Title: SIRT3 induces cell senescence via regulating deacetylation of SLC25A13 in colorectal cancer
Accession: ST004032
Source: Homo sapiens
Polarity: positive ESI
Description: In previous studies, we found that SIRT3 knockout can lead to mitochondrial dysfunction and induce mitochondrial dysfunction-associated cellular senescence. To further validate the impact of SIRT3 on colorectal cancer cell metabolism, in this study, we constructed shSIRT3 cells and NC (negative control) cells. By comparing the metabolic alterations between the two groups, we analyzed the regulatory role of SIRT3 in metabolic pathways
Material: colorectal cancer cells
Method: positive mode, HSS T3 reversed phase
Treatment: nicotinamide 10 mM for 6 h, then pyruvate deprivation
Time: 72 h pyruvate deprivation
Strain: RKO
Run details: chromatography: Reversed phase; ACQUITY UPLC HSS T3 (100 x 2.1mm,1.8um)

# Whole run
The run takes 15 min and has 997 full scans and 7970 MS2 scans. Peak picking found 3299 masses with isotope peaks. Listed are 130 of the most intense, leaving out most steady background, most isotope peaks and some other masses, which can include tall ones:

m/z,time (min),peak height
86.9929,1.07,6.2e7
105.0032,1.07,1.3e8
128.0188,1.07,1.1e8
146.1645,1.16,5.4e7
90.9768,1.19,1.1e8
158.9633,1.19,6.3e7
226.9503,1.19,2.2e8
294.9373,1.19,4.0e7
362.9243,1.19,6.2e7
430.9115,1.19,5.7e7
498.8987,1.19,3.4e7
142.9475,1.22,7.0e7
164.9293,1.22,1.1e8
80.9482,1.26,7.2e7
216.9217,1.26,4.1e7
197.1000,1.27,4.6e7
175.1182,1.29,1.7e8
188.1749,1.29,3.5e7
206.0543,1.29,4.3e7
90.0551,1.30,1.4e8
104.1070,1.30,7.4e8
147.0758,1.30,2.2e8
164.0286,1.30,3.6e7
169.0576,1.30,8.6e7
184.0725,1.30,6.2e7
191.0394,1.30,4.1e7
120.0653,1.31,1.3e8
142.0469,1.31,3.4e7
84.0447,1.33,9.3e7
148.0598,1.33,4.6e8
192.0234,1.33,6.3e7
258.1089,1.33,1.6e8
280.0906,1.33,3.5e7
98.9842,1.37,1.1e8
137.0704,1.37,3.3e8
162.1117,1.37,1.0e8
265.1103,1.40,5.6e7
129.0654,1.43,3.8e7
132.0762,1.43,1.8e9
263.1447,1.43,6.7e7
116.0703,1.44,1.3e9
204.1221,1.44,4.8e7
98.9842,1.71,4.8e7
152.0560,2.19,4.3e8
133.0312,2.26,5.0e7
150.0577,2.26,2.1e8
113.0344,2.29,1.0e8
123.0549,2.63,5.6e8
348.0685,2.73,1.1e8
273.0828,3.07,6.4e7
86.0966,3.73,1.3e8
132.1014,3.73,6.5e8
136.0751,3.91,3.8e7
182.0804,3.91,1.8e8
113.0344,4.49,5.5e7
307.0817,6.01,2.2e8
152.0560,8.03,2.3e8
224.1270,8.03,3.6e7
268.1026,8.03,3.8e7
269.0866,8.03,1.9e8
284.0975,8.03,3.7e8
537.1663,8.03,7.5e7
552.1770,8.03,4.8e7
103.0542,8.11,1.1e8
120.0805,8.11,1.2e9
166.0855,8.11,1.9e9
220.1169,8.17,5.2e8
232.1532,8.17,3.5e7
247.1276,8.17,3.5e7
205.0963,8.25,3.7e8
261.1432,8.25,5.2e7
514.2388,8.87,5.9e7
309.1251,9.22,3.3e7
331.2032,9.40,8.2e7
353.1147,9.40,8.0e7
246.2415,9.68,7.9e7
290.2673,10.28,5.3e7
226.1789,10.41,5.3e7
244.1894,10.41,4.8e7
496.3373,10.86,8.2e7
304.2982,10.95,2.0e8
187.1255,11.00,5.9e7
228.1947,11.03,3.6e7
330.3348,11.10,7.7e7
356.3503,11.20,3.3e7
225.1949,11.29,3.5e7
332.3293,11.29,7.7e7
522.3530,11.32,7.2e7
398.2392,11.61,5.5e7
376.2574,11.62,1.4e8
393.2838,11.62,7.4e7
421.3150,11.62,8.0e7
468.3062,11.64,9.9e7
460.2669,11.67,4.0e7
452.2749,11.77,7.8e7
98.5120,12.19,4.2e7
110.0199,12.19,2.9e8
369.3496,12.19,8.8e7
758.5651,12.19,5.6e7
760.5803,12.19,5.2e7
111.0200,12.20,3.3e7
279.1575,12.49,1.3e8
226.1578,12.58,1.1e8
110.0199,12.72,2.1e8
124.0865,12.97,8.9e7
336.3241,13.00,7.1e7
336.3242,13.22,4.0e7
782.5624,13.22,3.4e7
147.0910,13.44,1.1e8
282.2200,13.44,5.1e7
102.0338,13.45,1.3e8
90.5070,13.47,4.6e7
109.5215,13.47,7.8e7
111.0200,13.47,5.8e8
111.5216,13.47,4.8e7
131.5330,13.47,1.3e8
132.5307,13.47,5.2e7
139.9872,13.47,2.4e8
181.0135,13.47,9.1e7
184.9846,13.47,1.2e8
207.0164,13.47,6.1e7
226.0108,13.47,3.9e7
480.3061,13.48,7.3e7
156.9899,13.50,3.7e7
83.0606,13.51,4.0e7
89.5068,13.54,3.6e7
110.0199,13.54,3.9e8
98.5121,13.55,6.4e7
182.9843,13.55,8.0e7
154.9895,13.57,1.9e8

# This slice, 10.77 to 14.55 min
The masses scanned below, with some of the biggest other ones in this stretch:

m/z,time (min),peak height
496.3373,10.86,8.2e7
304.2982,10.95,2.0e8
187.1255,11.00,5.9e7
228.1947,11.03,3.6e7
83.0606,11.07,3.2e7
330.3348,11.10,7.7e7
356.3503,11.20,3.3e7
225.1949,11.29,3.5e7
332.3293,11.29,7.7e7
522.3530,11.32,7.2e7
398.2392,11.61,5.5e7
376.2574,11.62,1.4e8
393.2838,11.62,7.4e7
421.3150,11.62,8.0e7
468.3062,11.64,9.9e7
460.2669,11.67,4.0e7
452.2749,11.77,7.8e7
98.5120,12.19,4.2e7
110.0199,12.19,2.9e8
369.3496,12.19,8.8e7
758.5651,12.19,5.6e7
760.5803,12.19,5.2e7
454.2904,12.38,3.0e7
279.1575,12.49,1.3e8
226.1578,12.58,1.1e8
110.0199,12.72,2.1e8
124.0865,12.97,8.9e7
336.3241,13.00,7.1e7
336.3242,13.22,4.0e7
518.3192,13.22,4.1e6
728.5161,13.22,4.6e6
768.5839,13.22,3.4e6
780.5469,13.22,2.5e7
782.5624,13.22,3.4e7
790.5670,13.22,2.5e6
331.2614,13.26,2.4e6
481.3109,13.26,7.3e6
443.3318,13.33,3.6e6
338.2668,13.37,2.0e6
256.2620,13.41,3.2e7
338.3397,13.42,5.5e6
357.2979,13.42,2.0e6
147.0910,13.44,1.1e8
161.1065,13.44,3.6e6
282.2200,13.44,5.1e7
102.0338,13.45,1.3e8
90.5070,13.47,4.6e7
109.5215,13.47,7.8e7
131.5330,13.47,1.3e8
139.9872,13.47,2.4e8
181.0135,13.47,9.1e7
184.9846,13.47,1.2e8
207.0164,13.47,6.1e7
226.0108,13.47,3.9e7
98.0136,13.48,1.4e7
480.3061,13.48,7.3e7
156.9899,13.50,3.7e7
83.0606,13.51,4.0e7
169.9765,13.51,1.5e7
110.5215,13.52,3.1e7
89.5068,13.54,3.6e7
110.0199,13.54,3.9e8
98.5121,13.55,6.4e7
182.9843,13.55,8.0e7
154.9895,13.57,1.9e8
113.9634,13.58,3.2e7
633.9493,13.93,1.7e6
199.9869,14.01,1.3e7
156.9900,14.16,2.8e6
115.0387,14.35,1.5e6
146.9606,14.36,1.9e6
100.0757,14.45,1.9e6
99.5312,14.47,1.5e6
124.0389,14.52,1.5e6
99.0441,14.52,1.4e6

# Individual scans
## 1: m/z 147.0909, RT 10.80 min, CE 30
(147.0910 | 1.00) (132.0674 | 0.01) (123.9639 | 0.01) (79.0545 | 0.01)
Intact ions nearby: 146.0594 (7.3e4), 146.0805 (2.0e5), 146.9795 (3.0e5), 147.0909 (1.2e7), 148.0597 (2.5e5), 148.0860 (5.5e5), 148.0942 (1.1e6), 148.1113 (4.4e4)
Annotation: C9H11N2+; most likely C9H10N2 as [M+H]+. No structure assigned. (p = 0.84).
Peaks:
- 79.0545: C6H7+
- 132.0674: C8H8N2+•
- 147.0910: C9H11N2+ precursor
Chance of each structure for C9H10N2 [M+H]+:
- 17% Dimethylbenzimidazole, Cc1cc2nc[nH]c2cc1C
- 17% 2,6-dimethyl-1H-benzimidazole, Cc1ccc2nc(C)[nH]c2c1
- 4% 2,4-dimethyl-1H-benzimidazole, Cc1nc2c(C)cccc2[nH]1
- 3% 1,2-dimethylbenzimidazole, Cc1nc2ccccc2n1C
- 59% not listed

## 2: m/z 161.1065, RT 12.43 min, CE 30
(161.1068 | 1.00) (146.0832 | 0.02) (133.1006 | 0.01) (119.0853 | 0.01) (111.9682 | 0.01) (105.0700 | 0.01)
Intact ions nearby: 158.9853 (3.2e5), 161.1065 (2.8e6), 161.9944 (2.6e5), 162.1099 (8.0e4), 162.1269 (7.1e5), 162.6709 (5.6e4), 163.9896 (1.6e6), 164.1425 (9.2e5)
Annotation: Ion formula C10H13N2+; adduct and structure open. (p = 0.99).
Peaks:
- 105.0700: C8H9+
- 119.0853: C9H11+
- 146.0832: C9H10N2+•
- 161.1068: C10H13N2+ precursor

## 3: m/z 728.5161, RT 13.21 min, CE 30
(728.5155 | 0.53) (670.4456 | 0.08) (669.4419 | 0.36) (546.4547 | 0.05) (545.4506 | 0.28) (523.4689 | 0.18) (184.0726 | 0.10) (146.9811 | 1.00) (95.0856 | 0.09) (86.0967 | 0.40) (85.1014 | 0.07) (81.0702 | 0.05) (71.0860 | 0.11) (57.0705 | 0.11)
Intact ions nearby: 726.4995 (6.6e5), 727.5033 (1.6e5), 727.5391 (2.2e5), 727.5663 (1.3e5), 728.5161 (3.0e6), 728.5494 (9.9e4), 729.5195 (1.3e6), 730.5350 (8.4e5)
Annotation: C38H76NNaO8P+; most likely C38H76NO8P as [M+Na]+. No structure assigned. (p = 0.92).
Peaks:
- 57.0705: C4H9+
- 71.0860: C5H11+
- 81.0702: C6H9+
- 85.1014: C6H13+
- 86.0967: C5H12N+
- 95.0856: C7H11+
- 146.9811: C2H5NaO4P+
- 523.4689: C31H64NaO4+
- 728.5155: C38H76NNaO8P+ precursor

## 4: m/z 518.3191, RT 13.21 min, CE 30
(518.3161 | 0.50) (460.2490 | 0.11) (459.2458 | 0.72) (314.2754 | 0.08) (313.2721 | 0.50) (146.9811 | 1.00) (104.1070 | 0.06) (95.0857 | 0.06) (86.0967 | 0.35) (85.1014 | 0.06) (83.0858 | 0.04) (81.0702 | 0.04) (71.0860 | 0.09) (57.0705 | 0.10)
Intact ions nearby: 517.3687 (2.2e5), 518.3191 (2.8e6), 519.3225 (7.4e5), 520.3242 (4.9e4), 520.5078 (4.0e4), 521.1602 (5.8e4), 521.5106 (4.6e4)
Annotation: Small ions: 104.1070 C5H14NO+, 95.0857 C7H11+, 86.0967 C5H12N+, 85.1014 C6H13+, 71.0860 C5H11+.

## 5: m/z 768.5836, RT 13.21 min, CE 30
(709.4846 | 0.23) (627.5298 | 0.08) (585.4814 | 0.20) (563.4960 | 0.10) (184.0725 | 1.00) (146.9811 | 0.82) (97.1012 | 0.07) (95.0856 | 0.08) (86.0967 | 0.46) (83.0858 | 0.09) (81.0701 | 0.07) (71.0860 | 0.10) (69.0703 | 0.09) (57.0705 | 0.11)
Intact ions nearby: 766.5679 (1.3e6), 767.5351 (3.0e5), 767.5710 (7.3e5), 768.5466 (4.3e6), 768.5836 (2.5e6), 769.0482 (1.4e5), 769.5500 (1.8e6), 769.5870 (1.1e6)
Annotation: Ion formula probably C44H83NO7P+. (p = 0.85) The spectrum may be mixed.
Peaks:
- 57.0705: C4H9+
- 69.0703: C5H9+
- 71.0860: C5H11+
- 81.0701: C6H9+
- 83.0858: C6H11+
- 86.0967: C5H12N+
- 95.0856: C7H11+
- 97.1012: C7H13+
- 184.0725: C5H15NO4P+

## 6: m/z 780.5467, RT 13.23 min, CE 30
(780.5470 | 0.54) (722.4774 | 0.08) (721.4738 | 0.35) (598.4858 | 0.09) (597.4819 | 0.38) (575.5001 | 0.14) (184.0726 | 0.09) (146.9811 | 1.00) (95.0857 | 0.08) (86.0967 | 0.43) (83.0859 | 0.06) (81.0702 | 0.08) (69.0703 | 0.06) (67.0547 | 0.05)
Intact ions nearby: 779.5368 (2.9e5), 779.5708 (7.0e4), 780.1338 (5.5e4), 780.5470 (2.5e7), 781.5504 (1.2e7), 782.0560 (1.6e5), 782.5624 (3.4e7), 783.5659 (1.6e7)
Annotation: C42H80NNaO8P+; most likely C42H80NO8P as [M+Na]+. No structure assigned. (p = 0.88).
Peaks:
- 67.0547: C5H7+
- 69.0703: C5H9+
- 81.0702: C6H9+
- 83.0859: C6H11+
- 86.0967: C5H12N+
- 95.0857: C7H11+
- 146.9811: C2H5NaO4P+
- 575.5001: C35H68NaO4+
- 780.5470: C42H80NNaO8P+ precursor

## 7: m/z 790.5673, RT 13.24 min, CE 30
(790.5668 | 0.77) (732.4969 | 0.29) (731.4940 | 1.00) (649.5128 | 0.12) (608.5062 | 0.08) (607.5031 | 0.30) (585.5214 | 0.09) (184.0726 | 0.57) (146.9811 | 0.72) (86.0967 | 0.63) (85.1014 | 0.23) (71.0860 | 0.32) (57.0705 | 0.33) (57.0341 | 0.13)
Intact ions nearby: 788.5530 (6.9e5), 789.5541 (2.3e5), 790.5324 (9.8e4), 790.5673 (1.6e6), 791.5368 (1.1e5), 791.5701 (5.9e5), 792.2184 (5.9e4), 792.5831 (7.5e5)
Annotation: Ion formula probably C44H82NNaO7P+. (p = 0.78). Class: Glycerophospholipids.
Peaks:
- 57.0341: C3H5O+
- 57.0705: C4H9+
- 71.0860: C5H11+
- 85.1014: C6H13+
- 86.0967: C5H12N+
- 146.9811: C2H5NaO4P+
- 790.5668: C44H82NNaO7P+ precursor

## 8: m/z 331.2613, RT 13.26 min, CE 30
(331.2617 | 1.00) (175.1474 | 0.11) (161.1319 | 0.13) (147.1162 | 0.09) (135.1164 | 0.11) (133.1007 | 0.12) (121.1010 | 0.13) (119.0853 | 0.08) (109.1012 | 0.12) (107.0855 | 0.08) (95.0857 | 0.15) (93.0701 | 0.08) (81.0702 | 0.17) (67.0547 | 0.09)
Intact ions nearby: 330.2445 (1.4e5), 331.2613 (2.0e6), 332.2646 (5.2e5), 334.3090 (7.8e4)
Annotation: A weak lead: FA 22:4;O, C22H36O3, [M+H-H2O]+. (p = 0.84).
Peaks:
- 67.0547: C5H7+
- 81.0702: C6H9+
- 93.0701: C7H9+
- 95.0857: C7H11+
- 107.0855: C8H11+
- 109.1012: C8H13+
- 119.0853: C9H11+
- 121.1010: C9H13+
- 133.1007: C10H13+
- 135.1164: C10H15+
- 147.1162: C11H15+
- 161.1319: C12H17+
- 175.1474: C13H19+
- 331.2617: C22H35O2+ precursor

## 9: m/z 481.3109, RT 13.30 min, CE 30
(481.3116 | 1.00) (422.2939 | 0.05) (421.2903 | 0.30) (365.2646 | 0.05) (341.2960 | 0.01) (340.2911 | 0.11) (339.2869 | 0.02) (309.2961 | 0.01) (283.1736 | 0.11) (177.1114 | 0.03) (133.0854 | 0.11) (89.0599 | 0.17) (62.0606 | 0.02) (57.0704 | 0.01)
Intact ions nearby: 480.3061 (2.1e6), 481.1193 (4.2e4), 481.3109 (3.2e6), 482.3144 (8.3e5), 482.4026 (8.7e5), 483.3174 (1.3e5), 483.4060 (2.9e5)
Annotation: Ion formula probably C25H46NaO7+. This spectrum alone may not be enough to confirm it.

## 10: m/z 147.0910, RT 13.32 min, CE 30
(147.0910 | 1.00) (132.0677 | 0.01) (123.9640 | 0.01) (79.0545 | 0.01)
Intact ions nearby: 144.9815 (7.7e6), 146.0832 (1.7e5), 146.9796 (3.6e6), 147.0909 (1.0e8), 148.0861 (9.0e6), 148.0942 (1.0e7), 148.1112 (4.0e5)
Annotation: C9H11N2+; most likely C9H10N2 as [M+H]+. No structure assigned. (p = 0.84).
Peaks:
- 79.0545: C6H7+
- 132.0677: C8H8N2+•
- 147.0910: C9H11N2+ precursor
Chance of each structure for C9H10N2 [M+H]+:
- 13% Dimethylbenzimidazole, Cc1cc2nc[nH]c2cc1C
- 13% 2,6-dimethyl-1H-benzimidazole, Cc1ccc2nc(C)[nH]c2c1
- 4% 2,4-dimethyl-1H-benzimidazole, Cc1nc2c(C)cccc2[nH]1
- 3% 1,2-dimethylbenzimidazole, Cc1nc2ccccc2n1C
- 67% not listed

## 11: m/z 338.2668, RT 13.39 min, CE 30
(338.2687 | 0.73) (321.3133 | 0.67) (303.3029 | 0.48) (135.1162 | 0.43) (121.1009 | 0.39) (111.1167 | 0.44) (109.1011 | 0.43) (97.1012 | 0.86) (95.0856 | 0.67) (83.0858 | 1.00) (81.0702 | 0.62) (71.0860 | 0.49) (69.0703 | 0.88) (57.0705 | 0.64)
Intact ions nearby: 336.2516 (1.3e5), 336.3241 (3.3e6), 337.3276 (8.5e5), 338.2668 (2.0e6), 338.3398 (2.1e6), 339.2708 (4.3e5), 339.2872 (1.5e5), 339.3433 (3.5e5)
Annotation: Ion formula probably C20H36NO3+. This spectrum alone may not be enough to confirm it. (p = 0.66) The spectrum may be mixed.
Peaks:
- 57.0705: C4H9+
- 69.0703: C5H9+
- 71.0860: C5H11+
- 81.0702: C6H9+
- 83.0858: C6H11+
- 95.0856: C7H11+
- 97.1012: C7H13+
- 109.1011: C8H13+
- 111.1167: C8H15+
- 121.1009: C9H13+
- 135.1162: C10H15+
- 338.2687: C20H36NO3+ precursor

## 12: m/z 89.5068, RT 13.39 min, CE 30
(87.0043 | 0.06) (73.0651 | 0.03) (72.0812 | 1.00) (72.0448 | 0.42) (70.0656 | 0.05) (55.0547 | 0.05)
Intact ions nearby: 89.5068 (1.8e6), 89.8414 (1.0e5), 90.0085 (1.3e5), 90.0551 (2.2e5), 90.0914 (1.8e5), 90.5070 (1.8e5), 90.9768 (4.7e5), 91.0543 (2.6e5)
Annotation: Unknown.

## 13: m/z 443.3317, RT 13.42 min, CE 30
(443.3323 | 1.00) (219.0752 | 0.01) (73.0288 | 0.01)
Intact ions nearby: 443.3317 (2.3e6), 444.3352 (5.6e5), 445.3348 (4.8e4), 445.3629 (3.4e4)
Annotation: C23H48NaO6+; most likely C23H48O6 as [M+Na]+. No structure assigned. Another ion of the same compound would help confirm this. (p = 0.84).
Peaks:
- 73.0288: C3H5O2+
- 443.3323: C23H48NaO6+ precursor

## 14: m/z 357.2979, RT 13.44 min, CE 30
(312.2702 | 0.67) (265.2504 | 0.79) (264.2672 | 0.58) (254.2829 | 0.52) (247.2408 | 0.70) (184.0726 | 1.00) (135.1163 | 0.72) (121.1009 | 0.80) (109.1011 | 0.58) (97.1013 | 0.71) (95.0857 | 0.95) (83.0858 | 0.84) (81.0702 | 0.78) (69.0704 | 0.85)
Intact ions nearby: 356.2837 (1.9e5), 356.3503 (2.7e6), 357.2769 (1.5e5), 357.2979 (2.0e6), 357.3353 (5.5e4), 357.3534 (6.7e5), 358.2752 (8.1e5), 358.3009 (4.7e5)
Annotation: Small ions: 135.1163 C10H15+, 121.1009 C9H13+, 109.1011 C8H13+, 97.1013 C7H13+, 95.0857 C7H11+, 83.0858 C6H11+, 81.0702 C6H9+, 69.0704 C5H9+.

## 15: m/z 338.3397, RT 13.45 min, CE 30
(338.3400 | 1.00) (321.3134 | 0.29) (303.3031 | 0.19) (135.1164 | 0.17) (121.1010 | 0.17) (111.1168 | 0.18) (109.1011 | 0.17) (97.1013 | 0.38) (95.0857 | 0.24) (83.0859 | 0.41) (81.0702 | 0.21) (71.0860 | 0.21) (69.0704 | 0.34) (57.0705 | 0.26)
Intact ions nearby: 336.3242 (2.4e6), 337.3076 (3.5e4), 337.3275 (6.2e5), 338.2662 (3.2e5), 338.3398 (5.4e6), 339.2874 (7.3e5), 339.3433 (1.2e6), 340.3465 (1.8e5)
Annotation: A weak lead: FA 22:1 amide, C22H43NO, [M+H]+. (p = 0.58).
Peaks:
- 57.0705: C4H9+
- 69.0704: C5H9+
- 71.0860: C5H11+
- 81.0702: C6H9+
- 83.0859: C6H11+
- 95.0857: C7H11+
- 97.1013: C7H13+
- 109.1011: C8H13+
- 111.1168: C8H15+
- 121.1010: C9H13+
- 135.1164: C10H15+
- 338.3400: C22H44NO+ precursor

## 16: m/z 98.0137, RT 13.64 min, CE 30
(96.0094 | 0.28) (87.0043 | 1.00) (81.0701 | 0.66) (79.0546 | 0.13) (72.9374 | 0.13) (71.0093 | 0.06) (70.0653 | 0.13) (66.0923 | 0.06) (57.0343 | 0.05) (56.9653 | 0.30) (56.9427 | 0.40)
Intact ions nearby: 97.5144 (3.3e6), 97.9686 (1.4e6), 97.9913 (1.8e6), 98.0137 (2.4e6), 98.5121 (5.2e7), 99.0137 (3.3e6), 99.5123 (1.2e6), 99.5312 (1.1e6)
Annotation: No confident match or formula. The spectrum may be mixed.

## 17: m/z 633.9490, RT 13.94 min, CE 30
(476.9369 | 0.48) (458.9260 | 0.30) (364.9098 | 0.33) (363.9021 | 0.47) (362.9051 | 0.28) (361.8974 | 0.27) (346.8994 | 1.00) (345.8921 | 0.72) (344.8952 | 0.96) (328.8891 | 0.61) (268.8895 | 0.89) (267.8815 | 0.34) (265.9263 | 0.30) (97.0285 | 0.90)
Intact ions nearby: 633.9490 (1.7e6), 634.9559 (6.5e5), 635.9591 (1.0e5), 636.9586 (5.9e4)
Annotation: Likely inorganic or metal-containing ion. (p = 0.80)

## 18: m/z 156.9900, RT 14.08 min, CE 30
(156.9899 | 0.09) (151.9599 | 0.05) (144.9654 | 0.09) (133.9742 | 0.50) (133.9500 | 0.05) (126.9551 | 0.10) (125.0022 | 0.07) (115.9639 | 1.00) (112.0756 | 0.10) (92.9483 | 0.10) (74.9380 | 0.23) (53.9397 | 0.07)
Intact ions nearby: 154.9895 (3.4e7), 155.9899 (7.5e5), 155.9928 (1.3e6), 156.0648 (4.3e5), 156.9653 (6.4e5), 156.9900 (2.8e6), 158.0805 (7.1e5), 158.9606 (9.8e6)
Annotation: Likely inorganic or metal-containing ion. (p = 0.80)

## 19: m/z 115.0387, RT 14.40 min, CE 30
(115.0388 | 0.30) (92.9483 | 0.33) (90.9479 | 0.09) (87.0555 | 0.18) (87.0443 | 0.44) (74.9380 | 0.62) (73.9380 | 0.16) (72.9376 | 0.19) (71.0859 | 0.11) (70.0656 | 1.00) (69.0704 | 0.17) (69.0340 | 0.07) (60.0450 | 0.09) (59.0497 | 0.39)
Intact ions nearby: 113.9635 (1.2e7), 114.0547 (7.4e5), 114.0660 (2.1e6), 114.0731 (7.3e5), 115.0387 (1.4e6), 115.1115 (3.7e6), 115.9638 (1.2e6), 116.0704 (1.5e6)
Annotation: Losses from the precursor: CO to 87.0443. Small ions: 87.0443 C4H7O2+, 69.0340 C4H5O+, 59.0497 C3H7O+. The spectrum may be mixed.

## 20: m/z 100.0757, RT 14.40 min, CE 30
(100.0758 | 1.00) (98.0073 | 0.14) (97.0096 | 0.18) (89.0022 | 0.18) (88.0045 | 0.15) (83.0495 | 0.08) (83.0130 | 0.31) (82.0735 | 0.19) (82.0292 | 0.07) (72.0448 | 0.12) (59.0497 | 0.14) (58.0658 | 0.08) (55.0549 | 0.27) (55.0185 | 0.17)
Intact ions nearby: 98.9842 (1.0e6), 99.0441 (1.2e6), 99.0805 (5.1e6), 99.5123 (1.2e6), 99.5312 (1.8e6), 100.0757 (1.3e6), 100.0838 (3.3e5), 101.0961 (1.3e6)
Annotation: Ion formula C5H10NO+; adduct and structure open. The spectrum may be mixed.

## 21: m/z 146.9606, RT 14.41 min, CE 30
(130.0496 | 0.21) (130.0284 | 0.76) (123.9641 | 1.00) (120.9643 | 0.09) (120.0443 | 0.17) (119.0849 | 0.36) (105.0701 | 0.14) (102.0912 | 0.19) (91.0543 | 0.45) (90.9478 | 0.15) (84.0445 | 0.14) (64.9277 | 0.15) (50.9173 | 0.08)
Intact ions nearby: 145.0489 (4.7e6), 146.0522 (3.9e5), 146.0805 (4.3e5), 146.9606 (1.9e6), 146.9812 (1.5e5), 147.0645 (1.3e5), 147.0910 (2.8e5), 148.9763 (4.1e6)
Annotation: Not annotated.

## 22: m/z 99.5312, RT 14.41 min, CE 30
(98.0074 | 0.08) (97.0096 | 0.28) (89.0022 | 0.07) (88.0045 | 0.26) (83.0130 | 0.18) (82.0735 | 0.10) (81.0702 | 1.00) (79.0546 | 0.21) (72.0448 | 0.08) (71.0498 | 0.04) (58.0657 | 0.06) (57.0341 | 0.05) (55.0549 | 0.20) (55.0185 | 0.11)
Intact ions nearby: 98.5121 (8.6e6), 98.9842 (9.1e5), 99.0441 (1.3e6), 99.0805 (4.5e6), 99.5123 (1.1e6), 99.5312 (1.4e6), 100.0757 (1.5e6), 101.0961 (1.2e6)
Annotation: No annotation. The spectrum may be mixed.

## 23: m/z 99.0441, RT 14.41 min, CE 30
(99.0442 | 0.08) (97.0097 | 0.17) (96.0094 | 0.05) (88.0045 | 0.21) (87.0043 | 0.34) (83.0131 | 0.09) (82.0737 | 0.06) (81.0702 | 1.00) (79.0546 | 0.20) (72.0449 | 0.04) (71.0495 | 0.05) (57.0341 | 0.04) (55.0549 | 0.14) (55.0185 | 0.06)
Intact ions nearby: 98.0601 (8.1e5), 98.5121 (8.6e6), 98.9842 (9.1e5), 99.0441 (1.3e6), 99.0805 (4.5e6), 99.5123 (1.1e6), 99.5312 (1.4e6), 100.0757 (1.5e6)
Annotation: Ion formula probably C5H7O2+. Much of the strong signal is not assigned to this ion. The spectrum may be mixed.

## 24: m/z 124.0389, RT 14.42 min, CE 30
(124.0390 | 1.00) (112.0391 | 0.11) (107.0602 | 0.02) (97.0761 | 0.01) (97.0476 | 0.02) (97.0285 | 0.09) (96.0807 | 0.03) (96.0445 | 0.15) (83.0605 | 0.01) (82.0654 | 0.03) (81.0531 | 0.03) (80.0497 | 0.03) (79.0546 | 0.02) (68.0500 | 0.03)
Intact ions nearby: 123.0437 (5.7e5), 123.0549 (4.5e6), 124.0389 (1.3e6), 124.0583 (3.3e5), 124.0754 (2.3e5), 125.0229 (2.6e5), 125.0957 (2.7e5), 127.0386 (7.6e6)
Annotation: Ion formula probably C6H6NO2+. (p = 0.61).
Peaks:
- 68.0500: C4H6N+
- 80.0497: C5H6N+
- 96.0445: C5H6NO+
- 97.0285: C5H5O2+
- 124.0390: C6H6NO2+ precursor

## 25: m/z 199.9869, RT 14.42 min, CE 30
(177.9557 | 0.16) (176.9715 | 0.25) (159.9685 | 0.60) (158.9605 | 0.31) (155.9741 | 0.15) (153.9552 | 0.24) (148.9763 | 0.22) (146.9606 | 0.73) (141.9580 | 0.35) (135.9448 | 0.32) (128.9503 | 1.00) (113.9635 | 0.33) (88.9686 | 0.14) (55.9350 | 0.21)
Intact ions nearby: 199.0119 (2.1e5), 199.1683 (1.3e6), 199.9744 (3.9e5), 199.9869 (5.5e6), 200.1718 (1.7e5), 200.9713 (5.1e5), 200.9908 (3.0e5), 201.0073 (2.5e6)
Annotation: Likely inorganic or metal-containing ion. (p = 0.80)

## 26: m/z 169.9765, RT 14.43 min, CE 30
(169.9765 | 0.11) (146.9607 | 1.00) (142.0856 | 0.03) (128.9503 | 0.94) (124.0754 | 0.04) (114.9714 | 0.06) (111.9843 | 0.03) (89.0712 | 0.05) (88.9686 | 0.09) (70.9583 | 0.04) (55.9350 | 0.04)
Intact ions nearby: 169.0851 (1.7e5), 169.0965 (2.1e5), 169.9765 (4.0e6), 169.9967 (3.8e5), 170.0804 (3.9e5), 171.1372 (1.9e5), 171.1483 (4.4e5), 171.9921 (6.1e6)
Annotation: Likely inorganic or metal-containing ion. (p = 0.80)

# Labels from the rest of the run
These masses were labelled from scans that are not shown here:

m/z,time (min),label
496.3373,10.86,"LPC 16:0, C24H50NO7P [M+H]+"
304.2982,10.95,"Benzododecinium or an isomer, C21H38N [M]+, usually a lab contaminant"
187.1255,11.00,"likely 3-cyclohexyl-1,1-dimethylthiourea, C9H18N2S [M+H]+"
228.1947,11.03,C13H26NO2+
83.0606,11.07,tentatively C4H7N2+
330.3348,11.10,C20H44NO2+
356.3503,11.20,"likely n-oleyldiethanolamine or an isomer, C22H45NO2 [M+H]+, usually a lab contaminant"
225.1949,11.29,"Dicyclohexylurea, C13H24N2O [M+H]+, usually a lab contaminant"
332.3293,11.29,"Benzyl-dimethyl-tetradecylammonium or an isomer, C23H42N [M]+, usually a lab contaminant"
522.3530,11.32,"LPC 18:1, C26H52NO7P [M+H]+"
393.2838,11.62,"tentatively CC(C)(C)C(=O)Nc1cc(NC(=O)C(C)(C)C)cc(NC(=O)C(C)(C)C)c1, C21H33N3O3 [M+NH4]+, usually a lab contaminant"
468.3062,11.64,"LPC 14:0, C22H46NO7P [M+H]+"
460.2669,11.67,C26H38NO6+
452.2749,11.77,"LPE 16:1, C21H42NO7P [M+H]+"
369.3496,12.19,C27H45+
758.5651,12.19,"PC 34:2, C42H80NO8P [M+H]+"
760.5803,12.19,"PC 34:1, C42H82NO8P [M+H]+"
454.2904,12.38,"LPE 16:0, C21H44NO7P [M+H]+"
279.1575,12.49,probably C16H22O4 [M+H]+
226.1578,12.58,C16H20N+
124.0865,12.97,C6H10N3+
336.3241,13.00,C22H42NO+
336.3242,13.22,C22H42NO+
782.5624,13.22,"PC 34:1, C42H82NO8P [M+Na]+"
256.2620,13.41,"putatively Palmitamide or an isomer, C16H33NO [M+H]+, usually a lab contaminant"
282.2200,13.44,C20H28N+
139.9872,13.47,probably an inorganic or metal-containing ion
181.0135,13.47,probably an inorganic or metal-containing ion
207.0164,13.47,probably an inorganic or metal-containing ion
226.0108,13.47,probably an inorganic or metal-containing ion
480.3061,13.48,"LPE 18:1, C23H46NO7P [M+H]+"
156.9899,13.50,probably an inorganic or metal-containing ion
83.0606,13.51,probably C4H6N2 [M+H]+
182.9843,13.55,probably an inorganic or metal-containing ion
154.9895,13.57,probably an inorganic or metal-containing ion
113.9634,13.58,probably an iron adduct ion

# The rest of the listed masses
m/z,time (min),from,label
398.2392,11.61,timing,"probably [M+Na]+ of the molecule that gives 393.2838 (C21H33N3O3), usually a lab contaminant"
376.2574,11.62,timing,"probably [M+H]+ of the molecule that gives 393.2838 (C21H33N3O3), usually a lab contaminant"
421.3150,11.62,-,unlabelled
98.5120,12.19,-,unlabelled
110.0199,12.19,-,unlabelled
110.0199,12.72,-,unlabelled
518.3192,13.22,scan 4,unlabelled
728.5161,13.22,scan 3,probably C38H76NO8P [M+Na]+
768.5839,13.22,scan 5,tentatively C44H83NO7P+ (the spectrum may be mixed)
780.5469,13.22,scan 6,probably C42H80NO8P [M+Na]+
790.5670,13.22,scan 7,tentatively C44H82NNaO7P+
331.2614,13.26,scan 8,"tentatively FA 22:4;O, C22H36O3 [M+H-H2O]+"
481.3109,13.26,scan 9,tentatively C25H46NaO7+
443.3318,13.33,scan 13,"probably C23H48O6 [M+Na]+, in a PEG-type series, so probably a contaminant"
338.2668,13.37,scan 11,tentatively C20H36NO3+ (the spectrum may be mixed)
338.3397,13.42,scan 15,"tentatively FA 22:1 amide, C22H43NO [M+H]+, usually a lab contaminant"
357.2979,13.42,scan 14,unlabelled
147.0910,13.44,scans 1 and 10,probably C9H10N2 [M+H]+
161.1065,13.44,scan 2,C10H13N2+
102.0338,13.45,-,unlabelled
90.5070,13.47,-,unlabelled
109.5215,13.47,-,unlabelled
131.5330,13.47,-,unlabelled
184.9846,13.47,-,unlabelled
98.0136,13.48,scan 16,unlabelled
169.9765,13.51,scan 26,probably an inorganic or metal-containing ion
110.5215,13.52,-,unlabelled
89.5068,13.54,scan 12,unlabelled
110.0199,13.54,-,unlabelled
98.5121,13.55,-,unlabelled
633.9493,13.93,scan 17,probably an inorganic or metal-containing ion
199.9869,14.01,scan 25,probably an inorganic or metal-containing ion
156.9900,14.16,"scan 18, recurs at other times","probably an inorganic or metal-containing ion (perhaps background, or a peak's tail)"
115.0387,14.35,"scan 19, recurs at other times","unlabelled (perhaps background, or a peak's tail)"
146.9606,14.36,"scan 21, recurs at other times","unlabelled (perhaps background, or a peak's tail)"
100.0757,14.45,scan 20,probably C5H10NO+ (the spectrum may be mixed)
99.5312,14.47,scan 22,unlabelled
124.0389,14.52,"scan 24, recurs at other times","tentatively C6H6NO2+ (perhaps background, or a peak's tail)"
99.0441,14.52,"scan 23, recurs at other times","tentatively C5H7O2+ (the spectrum may be mixed) (perhaps background, or a peak's tail)"

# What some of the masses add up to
- At 11.62 min, 3 masses probably come from one molecule, tentatively CC(C)(C)C(=O)Nc1cc(NC(=O)C(C)(C)C)cc(NC(=O)C(C)(C)C)c1 (C21H33N3O3), usually a lab contaminant: 393.2838 [M+NH4]+, 376.2574 [M+H]+ and 398.2392 [M+Na]+.